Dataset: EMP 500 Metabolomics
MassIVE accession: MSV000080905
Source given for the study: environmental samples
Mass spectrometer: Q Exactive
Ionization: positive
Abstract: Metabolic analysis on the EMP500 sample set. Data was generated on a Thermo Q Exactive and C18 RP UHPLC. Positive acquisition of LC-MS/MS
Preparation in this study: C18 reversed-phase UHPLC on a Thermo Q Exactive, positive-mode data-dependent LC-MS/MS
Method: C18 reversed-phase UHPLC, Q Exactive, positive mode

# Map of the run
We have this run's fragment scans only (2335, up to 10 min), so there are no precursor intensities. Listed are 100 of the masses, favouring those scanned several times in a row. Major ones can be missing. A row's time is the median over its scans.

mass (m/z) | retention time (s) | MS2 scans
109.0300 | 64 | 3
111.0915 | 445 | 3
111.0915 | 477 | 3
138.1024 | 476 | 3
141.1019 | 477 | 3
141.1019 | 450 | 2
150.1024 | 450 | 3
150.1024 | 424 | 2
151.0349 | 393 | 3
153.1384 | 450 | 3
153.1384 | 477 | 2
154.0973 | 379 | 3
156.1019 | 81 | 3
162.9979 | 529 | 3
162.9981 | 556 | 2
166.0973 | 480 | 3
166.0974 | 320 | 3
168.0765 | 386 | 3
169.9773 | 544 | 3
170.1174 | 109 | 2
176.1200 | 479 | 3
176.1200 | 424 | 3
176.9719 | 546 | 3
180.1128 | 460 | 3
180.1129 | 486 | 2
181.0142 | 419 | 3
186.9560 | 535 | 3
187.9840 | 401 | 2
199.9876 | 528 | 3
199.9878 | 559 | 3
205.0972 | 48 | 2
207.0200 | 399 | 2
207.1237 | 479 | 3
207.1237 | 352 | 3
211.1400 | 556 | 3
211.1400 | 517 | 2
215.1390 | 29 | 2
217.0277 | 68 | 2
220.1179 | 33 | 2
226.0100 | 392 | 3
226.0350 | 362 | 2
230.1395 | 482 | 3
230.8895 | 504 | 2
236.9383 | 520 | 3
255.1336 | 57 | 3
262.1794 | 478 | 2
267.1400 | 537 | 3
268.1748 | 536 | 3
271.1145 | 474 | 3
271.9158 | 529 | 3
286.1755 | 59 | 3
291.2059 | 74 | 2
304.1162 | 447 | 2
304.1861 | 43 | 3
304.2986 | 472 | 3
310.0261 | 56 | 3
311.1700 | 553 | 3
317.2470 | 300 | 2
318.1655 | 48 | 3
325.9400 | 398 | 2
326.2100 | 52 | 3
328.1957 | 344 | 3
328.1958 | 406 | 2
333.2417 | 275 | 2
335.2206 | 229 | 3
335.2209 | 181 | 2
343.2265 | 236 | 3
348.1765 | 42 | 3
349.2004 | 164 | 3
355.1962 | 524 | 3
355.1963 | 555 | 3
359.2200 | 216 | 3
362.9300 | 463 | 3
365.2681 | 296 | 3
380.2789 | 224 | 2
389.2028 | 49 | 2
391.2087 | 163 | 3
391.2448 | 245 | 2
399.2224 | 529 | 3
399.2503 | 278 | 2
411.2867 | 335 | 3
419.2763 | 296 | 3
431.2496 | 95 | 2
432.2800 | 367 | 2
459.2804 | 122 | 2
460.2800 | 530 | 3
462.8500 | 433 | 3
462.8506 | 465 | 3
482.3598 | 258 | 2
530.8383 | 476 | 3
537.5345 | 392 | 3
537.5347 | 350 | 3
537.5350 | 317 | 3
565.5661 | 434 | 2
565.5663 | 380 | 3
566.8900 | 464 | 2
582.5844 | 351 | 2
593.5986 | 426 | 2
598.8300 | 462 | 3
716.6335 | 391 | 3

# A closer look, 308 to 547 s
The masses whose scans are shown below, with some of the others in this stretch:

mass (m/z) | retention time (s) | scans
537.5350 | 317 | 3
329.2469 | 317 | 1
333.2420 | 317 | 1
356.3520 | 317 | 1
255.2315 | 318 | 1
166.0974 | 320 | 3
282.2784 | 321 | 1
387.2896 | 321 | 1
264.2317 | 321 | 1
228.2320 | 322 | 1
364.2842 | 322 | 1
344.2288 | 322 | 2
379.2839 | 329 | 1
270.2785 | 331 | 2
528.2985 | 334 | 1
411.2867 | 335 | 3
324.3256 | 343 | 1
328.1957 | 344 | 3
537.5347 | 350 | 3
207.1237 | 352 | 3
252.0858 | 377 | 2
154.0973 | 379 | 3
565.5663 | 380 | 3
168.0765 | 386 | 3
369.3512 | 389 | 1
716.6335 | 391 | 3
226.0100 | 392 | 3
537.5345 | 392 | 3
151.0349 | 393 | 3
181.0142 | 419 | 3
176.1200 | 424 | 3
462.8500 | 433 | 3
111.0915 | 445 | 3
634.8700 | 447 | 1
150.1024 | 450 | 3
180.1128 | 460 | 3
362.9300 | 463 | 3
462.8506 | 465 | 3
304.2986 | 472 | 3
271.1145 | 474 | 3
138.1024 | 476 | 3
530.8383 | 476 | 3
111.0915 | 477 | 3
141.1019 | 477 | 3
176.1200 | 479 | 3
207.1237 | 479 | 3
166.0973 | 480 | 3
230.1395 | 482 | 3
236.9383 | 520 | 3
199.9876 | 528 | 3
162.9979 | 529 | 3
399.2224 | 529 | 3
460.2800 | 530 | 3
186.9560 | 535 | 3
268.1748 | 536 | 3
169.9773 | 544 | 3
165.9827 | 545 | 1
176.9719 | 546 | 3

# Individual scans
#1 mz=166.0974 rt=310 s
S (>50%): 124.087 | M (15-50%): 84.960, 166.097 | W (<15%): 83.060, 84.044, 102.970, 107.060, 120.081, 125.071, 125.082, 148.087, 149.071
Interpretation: C8H12N3O+; most likely C8H11N3O as [M+H]+. No structure assigned.
Ranked candidates for C8H11N3O [M+H]+:
- N-(2,4-diaminophenyl)acetamide, CC(=O)Nc1ccc(N)cc1N 0.08
- CC(=O)Nc1cnc(C)nc1C (in silico) 0.05
- N-(2,5-dimethylpyrimidin-4-yl)acetamide, CC(=O)Nc1nc(C)ncc1C (in silico) 0.03
- none of these 0.84
Assigned peaks:
- 83.060 = C4H7N2+ (C4H5NO lost)
- 84.044 = C4H6NO+ (C4H6N2 lost)
- 107.060 = C6H7N2+ (C2H5NO lost)
- 124.087 = C6H10N3+ (C2H2O lost)
- 125.071 = C6H9N2O+ (C2H3N lost)
- 148.087 = C8H10N3+ (H2O lost)
- 149.071 = C8H9N2O+ (NH3 lost)
- 166.097 = precursor

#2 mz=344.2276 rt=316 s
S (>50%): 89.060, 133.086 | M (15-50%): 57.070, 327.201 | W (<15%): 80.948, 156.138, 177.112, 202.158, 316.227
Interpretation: heptaethylene glycol, OCCOCCOCCOCCOCCOCCOCCO; C14H30O8, [M+NH4]+. No standard was run.
Ranked candidates for C14H30O8 [M+NH4]+:
- heptaethylene glycol, OCCOCCOCCOCCOCCOCCOCCO 0.91
- none of these 0.09
Assigned peaks:
- 57.070 = C4H9+
- 89.060 = C4H9O2+ (*CCOCCO)
- 133.086 = C6H13O3+ (*CCOCCOCCO)
- 156.138 = C9H18NO+
- 177.112 = C8H17O4+ (*CCOCCOCCOCCO)
- 327.201 = C14H31O8+ (NH3 lost)

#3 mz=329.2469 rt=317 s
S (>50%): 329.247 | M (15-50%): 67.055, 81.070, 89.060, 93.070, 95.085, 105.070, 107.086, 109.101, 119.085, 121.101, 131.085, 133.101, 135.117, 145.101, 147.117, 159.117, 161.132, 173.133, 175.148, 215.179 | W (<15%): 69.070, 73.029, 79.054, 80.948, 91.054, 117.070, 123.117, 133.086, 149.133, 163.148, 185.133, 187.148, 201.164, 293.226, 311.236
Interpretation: Composition C22H33O2+; not identified further. Class: Fatty Acyls.
Assigned peaks:
- 67.055 = C5H7+
- 69.070 = C5H9+
- 73.029 = C3H5O2+
- 79.054 = C6H7+
- 81.070 = C6H9+
- 91.054 = C7H7+
- 93.070 = C7H9+
- 95.085 = C7H11+
- 105.070 = C8H9+
- 107.086 = C8H11+
- 109.101 = C8H13+
- 117.070 = C9H9+
- 119.085 = C9H11+
- 121.101 = C9H13+
- 123.117 = C9H15+
- 131.085 = C10H11+
- 133.101 = C10H13+
- 135.117 = C10H15+
- 145.101 = C11H13+
- 147.117 = C11H15+
- 149.133 = C11H17+
- 159.117 = C12H15+
- 161.132 = C12H17+
- 163.148 = C12H19+
- 173.133 = C13H17+
- 175.148 = C13H19+
- 185.133 = C14H17+
- 187.148 = C14H19+
- 201.164 = C15H21+
- 215.179 = C16H23+
- 293.226 = C22H29+ (2 H2O lost)
- 311.236 = C22H31O+ (H2O lost)
- 329.247 = precursor

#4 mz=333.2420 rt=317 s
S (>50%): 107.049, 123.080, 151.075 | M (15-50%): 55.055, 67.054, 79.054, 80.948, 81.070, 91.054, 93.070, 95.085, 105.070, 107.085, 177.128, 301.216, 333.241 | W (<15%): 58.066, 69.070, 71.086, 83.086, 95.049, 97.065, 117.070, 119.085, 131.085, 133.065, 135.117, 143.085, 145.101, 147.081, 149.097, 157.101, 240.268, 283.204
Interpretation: Composition C21H33O3+; not identified further.
Assigned peaks:
- 55.055 = C4H7+
- 67.054 = C5H7+
- 69.070 = C5H9+
- 71.086 = C5H11+
- 79.054 = C6H7+
- 81.070 = C6H9+
- 83.086 = C6H11+
- 91.054 = C7H7+
- 93.070 = C7H9+
- 95.049 = C6H7O+
- 95.085 = C7H11+
- 97.065 = C6H9O+
- 105.070 = C8H9+
- 107.049 = C7H7O+
- 107.085 = C8H11+
- 117.070 = C9H9+
- 119.085 = C9H11+
- 123.080 = C8H11O+
- 131.085 = C10H11+
- 133.065 = C9H9O+
- 135.117 = C10H15+
- 143.085 = C11H11+
- 145.101 = C11H13+
- 147.081 = C10H11O+
- 149.097 = C10H13O+
- 151.075 = C9H11O2+
- 157.101 = C12H13+
- 177.128 = C12H17O+
- 301.216 = C20H29O2+ (CH4O lost)
- 333.241 = precursor

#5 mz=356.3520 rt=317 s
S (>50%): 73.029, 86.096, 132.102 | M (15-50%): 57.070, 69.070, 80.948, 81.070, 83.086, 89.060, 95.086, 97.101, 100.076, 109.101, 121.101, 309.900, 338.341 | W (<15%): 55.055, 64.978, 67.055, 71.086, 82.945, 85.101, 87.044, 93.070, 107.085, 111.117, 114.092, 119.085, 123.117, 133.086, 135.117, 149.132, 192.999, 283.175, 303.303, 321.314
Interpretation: C22H46NO2+; most likely C22H45NO2 as [M+H]+. No structure assigned.
Assigned peaks:
- 55.055 = C4H7+
- 57.070 = C4H9+
- 67.055 = C5H7+
- 69.070 = C5H9+
- 71.086 = C5H11+
- 73.029 = C3H5O2+
- 81.070 = C6H9+
- 83.086 = C6H11+
- 85.101 = C6H13+
- 86.096 = C5H12N+
- 87.044 = C4H7O2+
- 93.070 = C7H9+
- 95.086 = C7H11+
- 97.101 = C7H13+
- 100.076 = C5H10NO+
- 107.085 = C8H11+
- 109.101 = C8H13+
- 111.117 = C8H15+
- 114.092 = C6H12NO+
- 119.085 = C9H11+
- 121.101 = C9H13+
- 123.117 = C9H15+
- 132.102 = C6H14NO2+
- 135.117 = C10H15+
- 149.132 = C11H17+
- 303.303 = C22H39+ (2 H2O + NH3 lost)
- 321.314 = C22H41O+ (H2O + NH3 lost)
- 338.341 = C22H44NO+ (H2O lost)

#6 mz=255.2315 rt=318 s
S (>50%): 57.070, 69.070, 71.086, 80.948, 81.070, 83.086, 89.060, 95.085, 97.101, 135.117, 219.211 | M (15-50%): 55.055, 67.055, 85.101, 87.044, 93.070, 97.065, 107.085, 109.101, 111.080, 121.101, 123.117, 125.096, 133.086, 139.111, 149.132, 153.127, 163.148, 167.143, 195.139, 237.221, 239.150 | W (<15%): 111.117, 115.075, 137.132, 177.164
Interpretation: Composition C16H31O2+; not identified further.
Assigned peaks:
- 55.055 = C4H7+
- 57.070 = C4H9+
- 67.055 = C5H7+
- 69.070 = C5H9+
- 71.086 = C5H11+
- 81.070 = C6H9+
- 83.086 = C6H11+
- 85.101 = C6H13+
- 87.044 = C4H7O2+
- 93.070 = C7H9+
- 95.085 = C7H11+
- 97.065 = C6H9O+
- 97.101 = C7H13+
- 107.085 = C8H11+
- 109.101 = C8H13+
- 111.080 = C7H11O+
- 111.117 = C8H15+
- 115.075 = C6H11O2+
- 121.101 = C9H13+
- 123.117 = C9H15+
- 125.096 = C8H13O+
- 135.117 = C10H15+
- 137.132 = C10H17+
- 139.111 = C9H15O+
- 153.127 = C10H17O+
- 167.143 = C11H19O+ (C5H12O lost)
- 177.164 = C13H21+
- 219.211 = C16H27+ (2 H2O lost)
- 237.221 = C16H29O+ (H2O lost)

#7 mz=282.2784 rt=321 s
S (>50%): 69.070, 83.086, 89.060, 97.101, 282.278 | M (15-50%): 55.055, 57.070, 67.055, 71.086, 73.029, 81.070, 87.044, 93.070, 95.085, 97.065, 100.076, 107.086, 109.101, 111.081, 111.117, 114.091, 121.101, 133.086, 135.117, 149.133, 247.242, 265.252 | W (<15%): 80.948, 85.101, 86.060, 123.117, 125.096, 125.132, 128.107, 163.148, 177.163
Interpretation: Composition C18H36NO+; not identified further.
Assigned peaks:
- 55.055 = C4H7+
- 57.070 = C4H9+
- 67.055 = C5H7+
- 69.070 = C5H9+
- 71.086 = C5H11+
- 81.070 = C6H9+
- 83.086 = C6H11+
- 85.101 = C6H13+
- 86.060 = C4H8NO+
- 93.070 = C7H9+
- 95.085 = C7H11+
- 97.065 = C6H9O+
- 97.101 = C7H13+
- 100.076 = C5H10NO+
- 107.086 = C8H11+
- 109.101 = C8H13+
- 111.081 = C7H11O+
- 111.117 = C8H15+
- 114.091 = C6H12NO+
- 121.101 = C9H13+
- 123.117 = C9H15+
- 125.096 = C8H13O+
- 125.132 = C9H17+
- 128.107 = C7H14NO+
- 135.117 = C10H15+
- 149.133 = C11H17+
- 247.242 = C18H31+ (H2O + NH3 lost)
- 265.252 = C18H33O+ (NH3 lost)
- 282.278 = precursor

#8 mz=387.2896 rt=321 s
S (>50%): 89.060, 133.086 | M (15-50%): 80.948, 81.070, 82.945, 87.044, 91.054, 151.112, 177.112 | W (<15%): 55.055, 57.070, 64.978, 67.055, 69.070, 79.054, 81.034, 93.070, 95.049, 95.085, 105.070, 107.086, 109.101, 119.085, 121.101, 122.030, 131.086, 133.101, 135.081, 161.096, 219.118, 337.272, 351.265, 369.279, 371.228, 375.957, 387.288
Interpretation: Best ion formula, uncertain: C25H39O3+.
Assigned peaks:
- 55.055 = C4H7+
- 57.070 = C4H9+
- 67.055 = C5H7+
- 69.070 = C5H9+
- 79.054 = C6H7+
- 81.034 = C5H5O+
- 81.070 = C6H9+
- 87.044 = C4H7O2+
- 91.054 = C7H7+
- 93.070 = C7H9+
- 95.049 = C6H7O+
- 95.085 = C7H11+
- 105.070 = C8H9+
- 107.086 = C8H11+
- 109.101 = C8H13+
- 119.085 = C9H11+
- 121.101 = C9H13+
- 131.086 = C10H11+
- 133.101 = C10H13+
- 135.081 = C9H11O+
- 151.112 = C10H15O+
- 161.096 = C11H13O+
- 337.272 = C21H37O3+ (C4H2 lost)
- 369.279 = C25H37O2+ (H2O lost)
- 387.288 = precursor

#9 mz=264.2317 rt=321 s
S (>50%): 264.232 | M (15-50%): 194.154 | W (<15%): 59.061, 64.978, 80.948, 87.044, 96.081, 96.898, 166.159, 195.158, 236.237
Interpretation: Composition C17H30NO+; not identified further.
Assigned peaks:
- 96.081 = C6H10N+
- 166.159 = C11H20N+ (C6H10O lost)
- 194.154 = C12H20NO+ (C5H10 lost)
- 236.237 = C16H30N+ (CO lost)
- 264.232 = precursor

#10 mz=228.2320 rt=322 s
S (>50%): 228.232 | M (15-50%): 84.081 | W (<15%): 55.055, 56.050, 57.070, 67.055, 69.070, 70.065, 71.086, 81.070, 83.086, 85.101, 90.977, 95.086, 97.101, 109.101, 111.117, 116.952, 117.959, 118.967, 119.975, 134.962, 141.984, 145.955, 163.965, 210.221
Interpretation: Composition C14H30NO+; not identified further.
Assigned peaks:
- 55.055 = C4H7+
- 56.050 = C3H6N+
- 57.070 = C4H9+
- 67.055 = C5H7+
- 69.070 = C5H9+
- 70.065 = C4H8N+
- 71.086 = C5H11+
- 81.070 = C6H9+
- 83.086 = C6H11+
- 84.081 = C5H10N+
- 85.101 = C6H13+
- 95.086 = C7H11+
- 97.101 = C7H13+
- 109.101 = C8H13+
- 111.117 = C8H15+
- 210.221 = C14H28N+ (H2O lost)
- 228.232 = precursor

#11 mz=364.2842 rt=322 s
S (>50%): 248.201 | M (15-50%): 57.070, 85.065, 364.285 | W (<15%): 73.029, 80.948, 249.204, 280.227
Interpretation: Composition C22H38NO3+; not identified further.
Assigned peaks:
- 57.070 = C4H9+
- 73.029 = C3H5O2+
- 85.065 = C5H9O+
- 248.201 = C16H26NO+
- 280.227 = C17H30NO2+ (C5H8O lost)
- 364.285 = precursor

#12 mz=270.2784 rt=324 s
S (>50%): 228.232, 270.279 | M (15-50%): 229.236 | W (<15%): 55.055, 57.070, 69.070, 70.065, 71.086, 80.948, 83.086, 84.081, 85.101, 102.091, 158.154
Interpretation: C17H36NO+; most likely C17H35NO as [M+H]+. No structure assigned.
Assigned peaks:
- 55.055 = C4H7+
- 57.070 = C4H9+
- 69.070 = C5H9+
- 70.065 = C4H8N+
- 71.086 = C5H11+
- 83.086 = C6H11+
- 84.081 = C5H10N+
- 85.101 = C6H13+
- 102.091 = C5H12NO+
- 158.154 = C9H20NO+
- 228.232 = C14H30NO+ (C3H6 lost)
- 270.279 = precursor

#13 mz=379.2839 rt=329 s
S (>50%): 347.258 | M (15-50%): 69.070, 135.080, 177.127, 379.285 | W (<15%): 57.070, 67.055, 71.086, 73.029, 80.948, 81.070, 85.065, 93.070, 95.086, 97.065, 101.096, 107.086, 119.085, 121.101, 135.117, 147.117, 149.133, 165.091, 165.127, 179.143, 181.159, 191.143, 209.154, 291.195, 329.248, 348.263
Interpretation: Composition C23H39O4+; not identified further.
Assigned peaks:
- 57.070 = C4H9+
- 67.055 = C5H7+
- 69.070 = C5H9+
- 71.086 = C5H11+
- 73.029 = C3H5O2+
- 81.070 = C6H9+
- 85.065 = C5H9O+
- 93.070 = C7H9+
- 95.086 = C7H11+
- 97.065 = C6H9O+
- 101.096 = C6H13O+
- 107.086 = C8H11+
- 119.085 = C9H11+
- 121.101 = C9H13+
- 135.080 = C9H11O+
- 135.117 = C10H15+
- 147.117 = C11H15+
- 149.133 = C11H17+
- 165.091 = C10H13O2+
- 165.127 = C11H17O+
- 177.127 = C12H17O+
- 179.143 = C12H19O+
- 181.159 = C12H21O+
- 191.143 = C13H19O+
- 209.154 = C13H21O2+
- 291.195 = C18H27O3+ (C5H12O lost)
- 329.248 = C22H33O2+
- 347.258 = C22H35O3+ (CH4O lost)
- 379.285 = precursor

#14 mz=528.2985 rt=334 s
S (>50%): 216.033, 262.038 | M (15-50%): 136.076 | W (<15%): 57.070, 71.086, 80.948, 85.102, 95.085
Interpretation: Composition C27H46NO7S+; not identified further.
Assigned peaks:
- 57.070 = C4H9+
- 71.086 = C5H11+
- 85.102 = C6H13+
- 95.085 = C7H11+
- 136.076 = C8H10NO+
- 216.033 = C8H10NO4S+
- 262.038 = C9H12NO6S+

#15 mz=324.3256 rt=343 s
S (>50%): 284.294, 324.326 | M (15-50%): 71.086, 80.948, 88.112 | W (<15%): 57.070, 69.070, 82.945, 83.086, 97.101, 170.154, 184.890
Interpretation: Composition C21H42NO+; not identified further.
Assigned peaks:
- 57.070 = C4H9+
- 69.070 = C5H9+
- 71.086 = C5H11+
- 83.086 = C6H11+
- 88.112 = C5H14N+
- 97.101 = C7H13+
- 170.154 = C10H20NO+
- 284.294 = C18H38NO+ (C3H4 lost)
- 324.326 = precursor

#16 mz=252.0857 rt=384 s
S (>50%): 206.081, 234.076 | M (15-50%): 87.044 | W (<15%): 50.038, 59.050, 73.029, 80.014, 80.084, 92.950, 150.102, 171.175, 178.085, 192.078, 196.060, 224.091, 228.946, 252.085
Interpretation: C12H14NO5+; most likely C12H13NO5 as [M+H]+. No structure assigned.
Assigned peaks:
- 59.050 = C3H7O+
- 73.029 = C3H5O2+
- 80.014 = C4H2NO+
- 87.044 = C4H7O2+
- 178.085 = C10H12NO2+ (C2H2O3 lost)
- 192.078 = C11H12O3+•
- 196.060 = C9H10NO4+ (C3H4O lost)
- 206.081 = C11H12NO3+ (CH2O2 lost)
- 224.091 = C11H14NO4+ (CO lost)
- 234.076 = C12H12NO4+ (H2O lost)
- 252.085 = precursor

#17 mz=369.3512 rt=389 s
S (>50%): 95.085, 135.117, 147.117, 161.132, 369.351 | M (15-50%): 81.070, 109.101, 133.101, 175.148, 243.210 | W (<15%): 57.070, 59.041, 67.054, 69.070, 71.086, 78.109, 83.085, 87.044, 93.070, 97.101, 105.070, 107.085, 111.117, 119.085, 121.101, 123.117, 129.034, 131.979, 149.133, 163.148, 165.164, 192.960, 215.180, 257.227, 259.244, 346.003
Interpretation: Composition C27H45+; not identified further.
Assigned peaks:
- 57.070 = C4H9+
- 67.054 = C5H7+
- 69.070 = C5H9+
- 71.086 = C5H11+
- 81.070 = C6H9+
- 83.085 = C6H11+
- 93.070 = C7H9+
- 95.085 = C7H11+
- 97.101 = C7H13+
- 105.070 = C8H9+
- 107.085 = C8H11+
- 109.101 = C8H13+
- 111.117 = C8H15+
- 119.085 = C9H11+
- 121.101 = C9H13+
- 123.117 = C9H15+
- 133.101 = C10H13+
- 135.117 = C10H15+
- 147.117 = C11H15+
- 149.133 = C11H17+
- 161.132 = C12H17+
- 163.148 = C12H19+
- 165.164 = C12H21+
- 175.148 = C13H19+
- 215.180 = C16H23+
- 243.210 = C18H27+
- 257.227 = C19H29+
- 369.351 = precursor

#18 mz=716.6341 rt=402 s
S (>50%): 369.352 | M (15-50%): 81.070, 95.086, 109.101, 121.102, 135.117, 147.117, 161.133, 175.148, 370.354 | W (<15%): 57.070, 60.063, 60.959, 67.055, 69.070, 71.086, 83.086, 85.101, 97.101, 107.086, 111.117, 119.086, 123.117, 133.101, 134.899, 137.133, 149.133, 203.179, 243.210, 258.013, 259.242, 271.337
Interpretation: CE 22:5, C49H78O2, [M+NH4]+; cholesteryl ester by its class-specific fragments. Double-bond position and branching are not determined.
Assigned peaks:
- 57.070 = C4H9+
- 67.055 = C5H7+
- 69.070 = C5H9+
- 71.086 = C5H11+
- 81.070 = C6H9+
- 83.086 = C6H11+
- 85.101 = C6H13+
- 95.086 = C7H11+
- 97.101 = C7H13+
- 107.086 = C8H11+
- 109.101 = C8H13+
- 111.117 = C8H15+
- 119.086 = C9H11+
- 121.102 = C9H13+
- 123.117 = C9H15+
- 133.101 = C10H13+
- 135.117 = C10H15+
- 137.133 = C10H17+
- 147.117 = C11H15+
- 149.133 = C11H17+
- 161.133 = C12H17+
- 175.148 = C13H19+
- 203.179 = C15H23+
- 243.210 = C18H27+
- 259.242 = C19H31+
- 369.352 = C27H45+

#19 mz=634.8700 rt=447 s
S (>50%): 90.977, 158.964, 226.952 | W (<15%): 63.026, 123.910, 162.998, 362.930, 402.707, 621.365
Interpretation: Likely inorganic or metal-containing ion.

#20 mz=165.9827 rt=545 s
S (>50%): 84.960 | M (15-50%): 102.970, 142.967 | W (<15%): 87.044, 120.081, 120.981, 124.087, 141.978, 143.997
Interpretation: Likely inorganic or metal-containing ion.

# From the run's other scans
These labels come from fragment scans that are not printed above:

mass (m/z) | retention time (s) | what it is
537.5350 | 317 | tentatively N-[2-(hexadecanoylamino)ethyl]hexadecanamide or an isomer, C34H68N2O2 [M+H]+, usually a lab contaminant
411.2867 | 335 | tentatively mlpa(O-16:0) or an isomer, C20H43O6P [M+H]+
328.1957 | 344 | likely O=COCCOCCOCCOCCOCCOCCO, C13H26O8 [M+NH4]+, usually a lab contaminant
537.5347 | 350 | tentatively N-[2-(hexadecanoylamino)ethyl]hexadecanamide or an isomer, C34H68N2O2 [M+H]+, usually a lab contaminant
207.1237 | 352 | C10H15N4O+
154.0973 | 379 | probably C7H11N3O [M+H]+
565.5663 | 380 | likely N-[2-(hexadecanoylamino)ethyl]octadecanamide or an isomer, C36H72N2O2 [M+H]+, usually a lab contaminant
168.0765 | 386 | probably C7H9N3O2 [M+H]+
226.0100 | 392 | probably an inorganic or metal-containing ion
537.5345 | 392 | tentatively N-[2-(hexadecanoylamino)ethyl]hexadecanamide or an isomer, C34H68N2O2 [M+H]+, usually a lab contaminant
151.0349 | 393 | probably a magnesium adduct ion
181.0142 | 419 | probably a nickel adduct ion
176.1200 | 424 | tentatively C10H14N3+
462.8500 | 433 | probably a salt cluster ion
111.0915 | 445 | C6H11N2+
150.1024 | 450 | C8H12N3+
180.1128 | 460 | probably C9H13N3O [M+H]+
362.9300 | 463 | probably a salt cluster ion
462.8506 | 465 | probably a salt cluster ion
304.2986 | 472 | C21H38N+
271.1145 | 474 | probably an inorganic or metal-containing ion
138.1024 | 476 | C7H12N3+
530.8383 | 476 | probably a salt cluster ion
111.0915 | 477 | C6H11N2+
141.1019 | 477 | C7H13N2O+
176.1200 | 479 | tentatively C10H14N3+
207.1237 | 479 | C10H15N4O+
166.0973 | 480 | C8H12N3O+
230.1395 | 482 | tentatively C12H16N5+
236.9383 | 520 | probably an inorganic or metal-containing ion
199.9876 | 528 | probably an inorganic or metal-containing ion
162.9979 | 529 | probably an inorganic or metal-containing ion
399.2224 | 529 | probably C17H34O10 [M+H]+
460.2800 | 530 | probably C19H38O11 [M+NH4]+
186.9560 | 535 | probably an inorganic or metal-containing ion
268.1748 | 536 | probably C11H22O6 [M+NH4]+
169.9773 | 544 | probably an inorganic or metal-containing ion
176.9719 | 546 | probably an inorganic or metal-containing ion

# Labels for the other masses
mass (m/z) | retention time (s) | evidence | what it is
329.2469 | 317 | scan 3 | C22H33O2+
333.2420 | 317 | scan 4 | C21H33O3+
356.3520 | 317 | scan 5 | probably C22H45NO2 [M+H]+
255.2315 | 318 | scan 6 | C16H31O2+
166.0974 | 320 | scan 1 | probably C8H11N3O [M+H]+
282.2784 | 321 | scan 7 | C18H36NO+
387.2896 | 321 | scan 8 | tentatively C25H39O3+
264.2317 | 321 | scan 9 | C17H30NO+
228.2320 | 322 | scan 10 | C14H30NO+
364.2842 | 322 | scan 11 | C22H38NO3+
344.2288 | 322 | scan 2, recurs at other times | heptaethylene glycol, C14H30O8 [M+NH4]+, usually a lab contaminant (perhaps background, or a peak's tail)
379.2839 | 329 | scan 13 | C23H39O4+
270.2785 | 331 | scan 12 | probably C17H35NO [M+H]+
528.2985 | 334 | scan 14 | C27H46NO7S+
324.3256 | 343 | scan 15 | C21H42NO+
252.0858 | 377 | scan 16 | probably C12H13NO5 [M+H]+
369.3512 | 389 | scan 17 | C27H45+
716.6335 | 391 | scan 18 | CE 22:5, C49H78O2 [M+NH4]+
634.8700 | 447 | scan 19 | probably an inorganic or metal-containing ion
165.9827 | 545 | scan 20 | probably an inorganic or metal-containing ion